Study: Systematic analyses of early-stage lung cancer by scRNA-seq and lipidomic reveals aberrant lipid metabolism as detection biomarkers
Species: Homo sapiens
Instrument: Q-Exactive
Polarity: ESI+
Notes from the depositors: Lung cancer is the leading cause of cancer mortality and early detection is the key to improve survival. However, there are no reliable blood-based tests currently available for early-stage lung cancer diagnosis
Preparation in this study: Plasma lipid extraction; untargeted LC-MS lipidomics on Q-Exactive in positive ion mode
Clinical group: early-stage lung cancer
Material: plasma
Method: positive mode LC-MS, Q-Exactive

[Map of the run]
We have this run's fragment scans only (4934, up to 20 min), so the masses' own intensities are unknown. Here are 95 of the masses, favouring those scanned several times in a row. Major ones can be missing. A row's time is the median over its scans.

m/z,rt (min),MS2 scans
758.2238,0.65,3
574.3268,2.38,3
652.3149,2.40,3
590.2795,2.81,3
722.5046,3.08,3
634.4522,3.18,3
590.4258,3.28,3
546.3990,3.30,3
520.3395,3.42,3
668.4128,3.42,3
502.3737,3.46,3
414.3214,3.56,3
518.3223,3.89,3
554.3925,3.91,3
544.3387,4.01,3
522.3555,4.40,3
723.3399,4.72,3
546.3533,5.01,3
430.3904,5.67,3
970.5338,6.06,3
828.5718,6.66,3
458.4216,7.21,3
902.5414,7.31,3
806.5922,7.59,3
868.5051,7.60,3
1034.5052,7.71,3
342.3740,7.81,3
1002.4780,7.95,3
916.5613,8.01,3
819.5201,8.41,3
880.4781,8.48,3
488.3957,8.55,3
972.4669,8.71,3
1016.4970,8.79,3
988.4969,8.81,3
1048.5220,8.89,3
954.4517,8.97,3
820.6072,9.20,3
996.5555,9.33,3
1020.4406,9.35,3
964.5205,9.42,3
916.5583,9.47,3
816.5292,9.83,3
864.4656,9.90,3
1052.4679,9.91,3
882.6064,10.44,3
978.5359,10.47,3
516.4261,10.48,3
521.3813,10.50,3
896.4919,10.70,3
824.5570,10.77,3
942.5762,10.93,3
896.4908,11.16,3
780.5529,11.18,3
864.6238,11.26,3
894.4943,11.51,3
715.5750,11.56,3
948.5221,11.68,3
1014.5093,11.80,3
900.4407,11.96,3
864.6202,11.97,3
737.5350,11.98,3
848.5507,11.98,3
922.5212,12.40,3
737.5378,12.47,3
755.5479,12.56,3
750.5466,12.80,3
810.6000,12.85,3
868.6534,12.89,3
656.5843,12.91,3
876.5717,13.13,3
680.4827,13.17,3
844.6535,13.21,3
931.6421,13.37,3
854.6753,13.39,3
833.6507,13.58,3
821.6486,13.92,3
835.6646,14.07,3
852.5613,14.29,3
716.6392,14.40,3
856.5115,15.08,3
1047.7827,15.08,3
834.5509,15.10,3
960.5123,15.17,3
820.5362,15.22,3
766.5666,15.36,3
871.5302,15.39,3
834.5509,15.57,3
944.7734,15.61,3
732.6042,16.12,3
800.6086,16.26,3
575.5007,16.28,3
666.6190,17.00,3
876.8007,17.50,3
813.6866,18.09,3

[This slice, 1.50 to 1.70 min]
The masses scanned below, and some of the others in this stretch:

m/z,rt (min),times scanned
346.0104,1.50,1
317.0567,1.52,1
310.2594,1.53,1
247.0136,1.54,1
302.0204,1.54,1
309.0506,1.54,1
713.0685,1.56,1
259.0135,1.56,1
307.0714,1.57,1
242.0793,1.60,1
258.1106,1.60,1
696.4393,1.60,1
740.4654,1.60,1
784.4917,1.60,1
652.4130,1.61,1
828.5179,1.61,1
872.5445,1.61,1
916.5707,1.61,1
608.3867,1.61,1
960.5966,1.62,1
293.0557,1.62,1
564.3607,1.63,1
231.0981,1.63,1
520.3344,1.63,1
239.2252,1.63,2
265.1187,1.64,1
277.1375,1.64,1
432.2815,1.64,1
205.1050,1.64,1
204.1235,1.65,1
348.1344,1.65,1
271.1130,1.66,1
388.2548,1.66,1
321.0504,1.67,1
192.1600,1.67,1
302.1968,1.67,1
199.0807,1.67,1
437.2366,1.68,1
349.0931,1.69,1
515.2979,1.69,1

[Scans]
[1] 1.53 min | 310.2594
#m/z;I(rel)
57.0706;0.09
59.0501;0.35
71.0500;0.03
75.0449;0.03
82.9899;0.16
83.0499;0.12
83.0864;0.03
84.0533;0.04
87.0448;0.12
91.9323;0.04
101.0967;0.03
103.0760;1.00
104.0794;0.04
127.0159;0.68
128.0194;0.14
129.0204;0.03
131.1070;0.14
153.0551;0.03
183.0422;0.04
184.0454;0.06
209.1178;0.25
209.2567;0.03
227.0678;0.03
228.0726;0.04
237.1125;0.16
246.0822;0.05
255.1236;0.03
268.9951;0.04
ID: Ion C15H36NO5+, likely [M+NH4]+ of C15H32O5; structure open. A better scan would help confirm this.
Annotated peaks: 57.0706: C4H9+; 59.0501: C3H7O+; 83.0499: C5H7O+; 87.0448: C4H7O2+; 103.0760: C5H11O2+; 131.1070: C7H15O2+
Structure candidates for C15H32O5 [M+NH4]+, most likely first: CCCCOCCOCCOCOCCOCCCC (in silico) 0.17; none of these 0.83

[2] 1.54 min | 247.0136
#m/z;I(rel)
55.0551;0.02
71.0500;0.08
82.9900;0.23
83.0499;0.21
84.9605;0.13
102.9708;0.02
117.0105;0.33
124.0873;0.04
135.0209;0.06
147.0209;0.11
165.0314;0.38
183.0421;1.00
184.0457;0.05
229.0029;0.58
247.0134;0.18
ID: Ion C5H13O7P2+, likely [M+H]+ of C5H12O7P2; structure open.
Annotated peaks: 71.0500: C4H7O+ (loss of CH6O6P2); 82.9900: H4O3P+ (loss of C5H9O4P); 83.0499: C5H7O+; 135.0209: C4H8O3P+ (loss of CH5O4P); 147.0209: C5H8O3P+; 165.0314: C5H10O4P+ (loss of H3O3P); 229.0029: C5H11O6P2+ (loss of H2O); 247.0134: precursor

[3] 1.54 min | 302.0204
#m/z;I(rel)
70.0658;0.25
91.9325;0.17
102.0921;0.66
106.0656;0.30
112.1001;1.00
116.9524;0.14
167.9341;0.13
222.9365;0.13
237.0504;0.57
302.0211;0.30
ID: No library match. No confident formula. Low-mass fragments fit 70.0658 C4H8N+.

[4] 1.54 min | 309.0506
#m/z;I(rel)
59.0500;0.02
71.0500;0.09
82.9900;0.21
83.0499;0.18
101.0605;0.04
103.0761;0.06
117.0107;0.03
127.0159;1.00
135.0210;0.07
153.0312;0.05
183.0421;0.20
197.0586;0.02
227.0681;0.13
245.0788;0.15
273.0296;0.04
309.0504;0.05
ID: Tentative composition C7H19O9P2+.
Annotated peaks: 71.0500: C4H7O+; 82.9900: H4O3P+; 83.0499: C5H7O+; 103.0761: C5H11O2+; 127.0159: C2H8O4P+ (loss of C5H11O5P); 135.0210: C4H8O3P+; 153.0312: C4H10O4P+ (loss of C3H9O5P); 183.0421: C5H12O5P+ (loss of C2H7O4P); 227.0681: C7H16O6P+ (loss of H3O3P); 309.0504: precursor
Structure candidates for C7H18O9P2 [M+H]+, most likely first: COP(=O)(OC)OCC(CO)(CO)COP(O)O (in silico) 0.14; none of these 0.86

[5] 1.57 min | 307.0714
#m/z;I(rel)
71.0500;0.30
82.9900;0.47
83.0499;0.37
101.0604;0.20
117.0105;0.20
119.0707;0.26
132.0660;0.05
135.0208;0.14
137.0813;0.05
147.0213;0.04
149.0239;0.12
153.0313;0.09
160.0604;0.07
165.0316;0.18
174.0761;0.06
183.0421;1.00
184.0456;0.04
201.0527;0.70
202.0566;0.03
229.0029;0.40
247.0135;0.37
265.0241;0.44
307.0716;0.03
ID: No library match. No confident formula. Mass differences fit C3H6 to 265.0241. Low-mass fragments fit 132.0660 C5H10NO3+, 119.0707 C5H11O3+.

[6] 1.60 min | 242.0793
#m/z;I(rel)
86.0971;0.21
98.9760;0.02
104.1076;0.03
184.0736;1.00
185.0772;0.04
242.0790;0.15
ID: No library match. Candidate ion formulas, none certain: C7H17NO6P+, score 0.38. Low-mass fragments fit 86.0971 C5H12N+.

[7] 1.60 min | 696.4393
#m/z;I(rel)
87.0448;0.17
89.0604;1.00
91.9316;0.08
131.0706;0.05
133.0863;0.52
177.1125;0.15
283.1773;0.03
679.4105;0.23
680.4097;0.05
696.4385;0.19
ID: Likely HO-PEG15-OH, OCCOCCOCCOCCOCCOCCOCCOCCOCCOCCOCCOCCOCCOCCOCCO (C30H62O16, [M+NH4]+). Class: Organooxygen compounds.
Annotated peaks: 87.0448: C4H7O2+; 89.0604: C4H9O2+ (*CCOCCO); 131.0706: C6H11O3+; 133.0863: C6H13O3+ (*CCOCCOCCO); 177.1125: C8H17O4+ (*CCOCCOCCOCCO); 679.4105: C30H63O16+ (loss of NH3); 680.4097: C29H62NO16+ (loss of CH4); 696.4385: precursor
Structure candidates for C30H62O16 [M+NH4]+, most likely first: HO-PEG15-OH, OCCOCCOCCOCCOCCOCCOCCOCCOCCOCCOCCOCCOCCOCCOCCO 0.87; none of these 0.13

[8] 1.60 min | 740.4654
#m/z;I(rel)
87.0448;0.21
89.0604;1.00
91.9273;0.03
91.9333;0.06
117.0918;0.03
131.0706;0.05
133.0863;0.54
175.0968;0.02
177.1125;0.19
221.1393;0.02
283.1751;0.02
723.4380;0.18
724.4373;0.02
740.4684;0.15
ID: Likely HO-PEG16-OH, OCCOCCOCCOCCOCCOCCOCCOCCOCCOCCOCCOCCOCCOCCOCCOCCO (C32H66O17, [M+NH4]+). Class: Organooxygen compounds.
Annotated peaks: 87.0448: C4H7O2+; 89.0604: C4H9O2+ (*CCOCCO); 131.0706: C6H11O3+; 133.0863: C6H13O3+ (*CCOCCOCCO); 177.1125: C8H17O4+ (*CCOCCOCCOCCO); 723.4380: C32H67O17+ (loss of NH3); 740.4684: precursor
Structure candidates for C32H66O17 [M+NH4]+, most likely first: HO-PEG16-OH, OCCOCCOCCOCCOCCOCCOCCOCCOCCOCCOCCOCCOCCOCCOCCOCCO 0.82; none of these 0.18

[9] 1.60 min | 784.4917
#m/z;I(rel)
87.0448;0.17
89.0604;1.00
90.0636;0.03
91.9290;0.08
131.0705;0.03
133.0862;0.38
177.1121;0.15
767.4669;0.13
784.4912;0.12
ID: Likely HO-PEG17-OH, OCCOCCOCCOCCOCCOCCOCCOCCOCCOCCOCCOCCOCCOCCOCCOCCOCCO (C34H70O18, [M+NH4]+). Class: Organooxygen compounds.
Annotated peaks: 87.0448: C4H7O2+; 89.0604: C4H9O2+ (*CCOCCO); 133.0862: C6H13O3+ (*CCOCCOCCO); 177.1121: C8H17O4+ (*CCOCCOCCOCCO); 767.4669: C34H71O18+ (loss of NH3); 784.4912: precursor
Structure candidates for C34H70O18 [M+NH4]+, most likely first: HO-PEG17-OH, OCCOCCOCCOCCOCCOCCOCCOCCOCCOCCOCCOCCOCCOCCOCCOCCOCCO 0.86; none of these 0.14

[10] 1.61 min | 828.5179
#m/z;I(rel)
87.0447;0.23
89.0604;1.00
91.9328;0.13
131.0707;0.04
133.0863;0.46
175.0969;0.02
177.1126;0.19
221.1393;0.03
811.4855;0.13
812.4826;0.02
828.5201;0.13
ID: Tentatively OCCOCCOCCOCCOCCOCCOCCOCCOCCOCCOCCOCCOCCOCCOCCOCCOCCOCCO (C36H74O19, [M+NH4]+). Class: Organooxygen compounds.
Annotated peaks: 87.0447: C4H7O2+; 89.0604: C4H9O2+; 133.0863: C6H13O3+; 177.1126: C8H17O4+; 828.5201: precursor
Structure candidates for C36H74O19 [M+NH4]+, most likely first: OCCOCCOCCOCCOCCOCCOCCOCCOCCOCCOCCOCCOCCOCCOCCOCCOCCOCCO 0.69; none of these 0.31

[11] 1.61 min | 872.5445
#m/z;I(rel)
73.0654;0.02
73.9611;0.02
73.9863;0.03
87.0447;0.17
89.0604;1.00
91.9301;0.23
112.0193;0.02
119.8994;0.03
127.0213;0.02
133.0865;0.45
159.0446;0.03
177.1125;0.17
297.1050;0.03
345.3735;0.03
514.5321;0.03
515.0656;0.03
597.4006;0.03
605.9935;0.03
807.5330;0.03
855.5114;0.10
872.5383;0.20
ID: Likely OCCOCCOCCOCCOCCOCCOCCOCCOCCOCCOCCOCCOCCOCCOCCOCCOCCOCCOCCO (C38H78O20, [M+NH4]+). Class: Organooxygen compounds.
Annotated peaks: 87.0447: C4H7O2+; 89.0604: C4H9O2+ (*CCOCCO); 133.0865: C6H13O3+ (*CCOCCOCCO); 177.1125: C8H17O4+ (*CCOCCOCCOCCO); 872.5383: precursor
Structure candidates for C38H78O20 [M+NH4]+, most likely first: OCCOCCOCCOCCOCCOCCOCCOCCOCCOCCOCCOCCOCCOCCOCCOCCOCCOCCOCCO 0.70; none of these 0.30

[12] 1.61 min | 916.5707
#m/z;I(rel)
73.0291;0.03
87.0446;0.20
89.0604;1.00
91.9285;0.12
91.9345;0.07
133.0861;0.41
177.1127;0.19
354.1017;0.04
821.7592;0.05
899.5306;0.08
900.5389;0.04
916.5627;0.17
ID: Likely OCCOCCOCCOCCOCCOCCOCCOCCOCCOCCOCCOCCOCCOCCOCCOCCOCCOCCOCCOCCO (C40H82O21, [M+NH4]+).
Annotated peaks: 87.0446: C4H7O2+; 89.0604: C4H9O2+ (*CCOCCO); 133.0861: C6H13O3+ (*CCOCCOCCO); 177.1127: C8H17O4+ (*CCOCCOCCOCCO); 900.5389: C39H82NO21+ (loss of CH4); 916.5627: precursor
Structure candidates for C40H82O21 [M+NH4]+, most likely first: OCCOCCOCCOCCOCCOCCOCCOCCOCCOCCOCCOCCOCCOCCOCCOCCOCCOCCOCCOCCO 0.75; none of these 0.25

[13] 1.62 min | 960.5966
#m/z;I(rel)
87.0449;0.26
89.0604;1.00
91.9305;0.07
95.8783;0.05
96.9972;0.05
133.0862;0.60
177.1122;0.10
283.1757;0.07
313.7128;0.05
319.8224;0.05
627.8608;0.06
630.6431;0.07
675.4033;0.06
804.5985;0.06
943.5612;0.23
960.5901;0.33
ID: Likely OCCOCCOCCOCCOCCOCCOCCOCCOCCOCCOCCOCCOCCOCCOCCOCCOCCOCCOCCOCCOCCO (C42H86O22, [M+NH4]+). Class: Organooxygen compounds.
Annotated peaks: 87.0449: C4H7O2+; 89.0604: C4H9O2+ (*CCOCCO); 133.0862: C6H13O3+ (*CCOCCOCCO); 177.1122: C8H17O4+ (*CCOCCOCCOCCO); 283.1757: C12H27O7+ (*OCCOCCOCCOCCOCCOCCO); 960.5901: precursor
Structure candidates for C42H86O22 [M+NH4]+, most likely first: OCCOCCOCCOCCOCCOCCOCCOCCOCCOCCOCCOCCOCCOCCOCCOCCOCCOCCOCCOCCOCCO 0.74; none of these 0.26

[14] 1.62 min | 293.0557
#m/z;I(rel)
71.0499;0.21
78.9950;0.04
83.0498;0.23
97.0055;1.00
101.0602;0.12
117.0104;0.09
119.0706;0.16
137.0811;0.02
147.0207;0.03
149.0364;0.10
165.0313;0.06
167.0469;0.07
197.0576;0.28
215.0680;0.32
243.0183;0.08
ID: Ion C7H19O8P2+, likely [M+H]+ of C7H18O8P2; structure open. Class: Organic phosphonic acids and derivatives. A better scan would help confirm this.
Annotated peaks: 71.0499: C4H7O+; 83.0498: C5H7O+; 97.0055: CH6O3P+ (loss of C6H13O5P); 101.0602: C5H9O2+; 119.0706: C5H11O3+ (loss of C2H8O5P2); 149.0364: C5H10O3P+; 165.0313: C5H10O4P+; 167.0469: C5H12O4P+ (loss of C2H7O4P); 197.0576: C6H14O5P+ (loss of CH5O3P); 243.0183: C6H13O6P2+
Structure candidates for C7H18O8P2 [M+H]+, most likely first: CP(=O)(O)OCC(CO)(CO)COP(C)(=O)O 0.37; none of these 0.63

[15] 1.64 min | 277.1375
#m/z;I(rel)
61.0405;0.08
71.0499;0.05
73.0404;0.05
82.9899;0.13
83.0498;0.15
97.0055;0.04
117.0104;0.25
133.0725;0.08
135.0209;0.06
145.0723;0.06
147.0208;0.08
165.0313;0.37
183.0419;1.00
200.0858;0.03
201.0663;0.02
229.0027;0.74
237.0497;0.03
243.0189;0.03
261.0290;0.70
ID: Tentative composition C7H17N8O4+. A better scan would help confirm this. Much of the strong signal is not assigned to this ion.

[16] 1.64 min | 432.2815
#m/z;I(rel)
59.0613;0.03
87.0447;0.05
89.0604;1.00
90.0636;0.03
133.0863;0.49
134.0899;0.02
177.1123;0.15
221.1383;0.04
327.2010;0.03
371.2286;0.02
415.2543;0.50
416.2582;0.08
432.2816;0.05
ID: Likely Nonaethylene glycol, OCCOCCOCCOCCOCCOCCOCCOCCOCCO (C18H38O10, [M+NH4]+). Class: Organooxygen compounds.
Annotated peaks: 87.0447: C4H7O2+; 89.0604: C4H9O2+ (*CCOCCO); 133.0863: C6H13O3+ (*CCOCCOCCO); 177.1123: C8H17O4+ (*CCOCCOCCOCCO); 415.2543: C18H39O10+ (loss of NH3); 432.2816: precursor
Structure candidates for C18H38O10 [M+NH4]+, most likely first: Nonaethylene glycol, OCCOCCOCCOCCOCCOCCOCCOCCOCCO 0.87; none of these 0.13

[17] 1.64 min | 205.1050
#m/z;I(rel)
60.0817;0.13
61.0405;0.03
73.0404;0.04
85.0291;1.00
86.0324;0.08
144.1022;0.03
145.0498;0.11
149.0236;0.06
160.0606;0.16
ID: Ion C5H13N6O3+, likely [M+H]+ of C5H12N6O3; structure open. A better scan would help confirm this.
Structure candidates for C5H12N6O3 [M+H]+, most likely first: Dimethylene triurea, NC(=O)NCNC(=O)NCNC(N)=O 0.17; NC(=O)NCN(CNC(N)=O)C(N)=O (in silico) 0.06; none of these 0.77

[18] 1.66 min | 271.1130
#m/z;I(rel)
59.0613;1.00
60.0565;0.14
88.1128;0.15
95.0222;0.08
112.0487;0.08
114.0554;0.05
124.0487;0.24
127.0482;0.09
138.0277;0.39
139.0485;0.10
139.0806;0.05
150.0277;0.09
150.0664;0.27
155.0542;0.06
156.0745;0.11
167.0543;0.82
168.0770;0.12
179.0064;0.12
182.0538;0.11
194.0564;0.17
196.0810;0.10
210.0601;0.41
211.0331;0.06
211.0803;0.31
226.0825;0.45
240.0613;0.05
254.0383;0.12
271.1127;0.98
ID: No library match. No confident formula. Mass differences fit C2H5NO2 to 196.0810. Low-mass fragments fit 114.0554 C5H8NO2+, 88.1128 C5H14N+, 59.0613 C2H7N2+.

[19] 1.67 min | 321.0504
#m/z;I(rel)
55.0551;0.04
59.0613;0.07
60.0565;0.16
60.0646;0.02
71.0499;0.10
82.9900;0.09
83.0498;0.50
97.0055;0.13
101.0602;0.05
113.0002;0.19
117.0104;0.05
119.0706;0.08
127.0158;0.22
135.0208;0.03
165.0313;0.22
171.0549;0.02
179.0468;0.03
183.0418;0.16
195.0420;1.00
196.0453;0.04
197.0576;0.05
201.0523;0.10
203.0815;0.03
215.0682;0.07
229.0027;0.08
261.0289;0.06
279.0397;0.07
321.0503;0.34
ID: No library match. Candidate ion formulas, none certain: C8H19O9P2+, score 0.32. Low-mass fragments fit 119.0706 C5H11O3+, 59.0613 C2H7N2+.

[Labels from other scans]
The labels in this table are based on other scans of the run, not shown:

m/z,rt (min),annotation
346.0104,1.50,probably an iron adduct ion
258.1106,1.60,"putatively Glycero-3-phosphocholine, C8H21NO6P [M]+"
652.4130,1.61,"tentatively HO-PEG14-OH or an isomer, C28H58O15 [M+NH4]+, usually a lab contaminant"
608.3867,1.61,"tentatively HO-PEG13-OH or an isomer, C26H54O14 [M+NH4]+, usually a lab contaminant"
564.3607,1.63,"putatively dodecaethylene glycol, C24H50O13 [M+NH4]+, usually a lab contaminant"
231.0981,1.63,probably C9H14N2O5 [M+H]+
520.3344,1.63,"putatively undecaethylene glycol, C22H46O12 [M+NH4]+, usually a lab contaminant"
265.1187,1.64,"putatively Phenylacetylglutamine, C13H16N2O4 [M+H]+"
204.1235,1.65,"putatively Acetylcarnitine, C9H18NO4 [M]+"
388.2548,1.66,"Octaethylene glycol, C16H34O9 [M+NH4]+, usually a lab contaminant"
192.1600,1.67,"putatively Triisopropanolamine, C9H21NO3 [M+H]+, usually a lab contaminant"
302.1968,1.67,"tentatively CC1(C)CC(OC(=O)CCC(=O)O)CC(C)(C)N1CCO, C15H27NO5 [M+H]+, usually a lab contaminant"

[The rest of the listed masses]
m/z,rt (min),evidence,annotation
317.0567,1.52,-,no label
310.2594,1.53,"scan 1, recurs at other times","probably C15H32O5 [M+NH4]+ (perhaps background, or a peak's tail)"
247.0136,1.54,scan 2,probably C5H12O7P2 [M+H]+
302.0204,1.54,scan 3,no label
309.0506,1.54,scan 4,tentatively C7H19O9P2+
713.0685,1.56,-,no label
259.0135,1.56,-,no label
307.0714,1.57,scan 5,no label
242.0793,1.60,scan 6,no label
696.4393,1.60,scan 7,"likely HO-PEG15-OH, C30H62O16 [M+NH4]+, usually a lab contaminant"
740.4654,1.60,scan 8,"likely HO-PEG16-OH, C32H66O17 [M+NH4]+, usually a lab contaminant"
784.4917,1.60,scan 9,"likely HO-PEG17-OH, C34H70O18 [M+NH4]+, usually a lab contaminant"
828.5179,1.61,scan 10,"tentatively OCCOCCOCCOCCOCCOCCOCCOCCOCCOCCOCCOCCOCCOCCOCCOCCOCCOCCO, C36H74O19 [M+NH4]+, usually a lab contaminant"
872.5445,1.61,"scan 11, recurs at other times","likely OCCOCCOCCOCCOCCOCCOCCOCCOCCOCCOCCOCCOCCOCCOCCOCCOCCOCCOCCO, C38H78O20 [M+NH4]+, usually a lab contaminant (perhaps background, or a peak's tail)"
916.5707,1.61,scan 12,"likely OCCOCCOCCOCCOCCOCCOCCOCCOCCOCCOCCOCCOCCOCCOCCOCCOCCOCCOCCOCCO, C40H82O21 [M+NH4]+, usually a lab contaminant"
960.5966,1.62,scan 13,"likely OCCOCCOCCOCCOCCOCCOCCOCCOCCOCCOCCOCCOCCOCCOCCOCCOCCOCCOCCOCCOCCO, C42H86O22 [M+NH4]+, usually a lab contaminant"
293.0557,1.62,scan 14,probably C7H18O8P2 [M+H]+
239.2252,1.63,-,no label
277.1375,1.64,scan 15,tentatively C7H17N8O4+ (the spectrum may be mixed)
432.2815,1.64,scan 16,"likely Nonaethylene glycol, C18H38O10 [M+NH4]+, usually a lab contaminant"
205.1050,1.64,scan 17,probably C5H12N6O3 [M+H]+
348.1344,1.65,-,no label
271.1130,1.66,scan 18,no label
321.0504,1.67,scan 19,no label
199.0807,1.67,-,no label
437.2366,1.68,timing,"probably [M+Na]+ of the molecule that gives 432.2815 (likely Nonaethylene glycol), usually a lab contaminant"
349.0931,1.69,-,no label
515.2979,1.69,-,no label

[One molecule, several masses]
- At 1.64 min, 2 masses probably come from one molecule, likely Nonaethylene glycol (C18H38O10), usually a lab contaminant: 432.2815 [M+NH4]+ and 437.2366 [M+Na]+.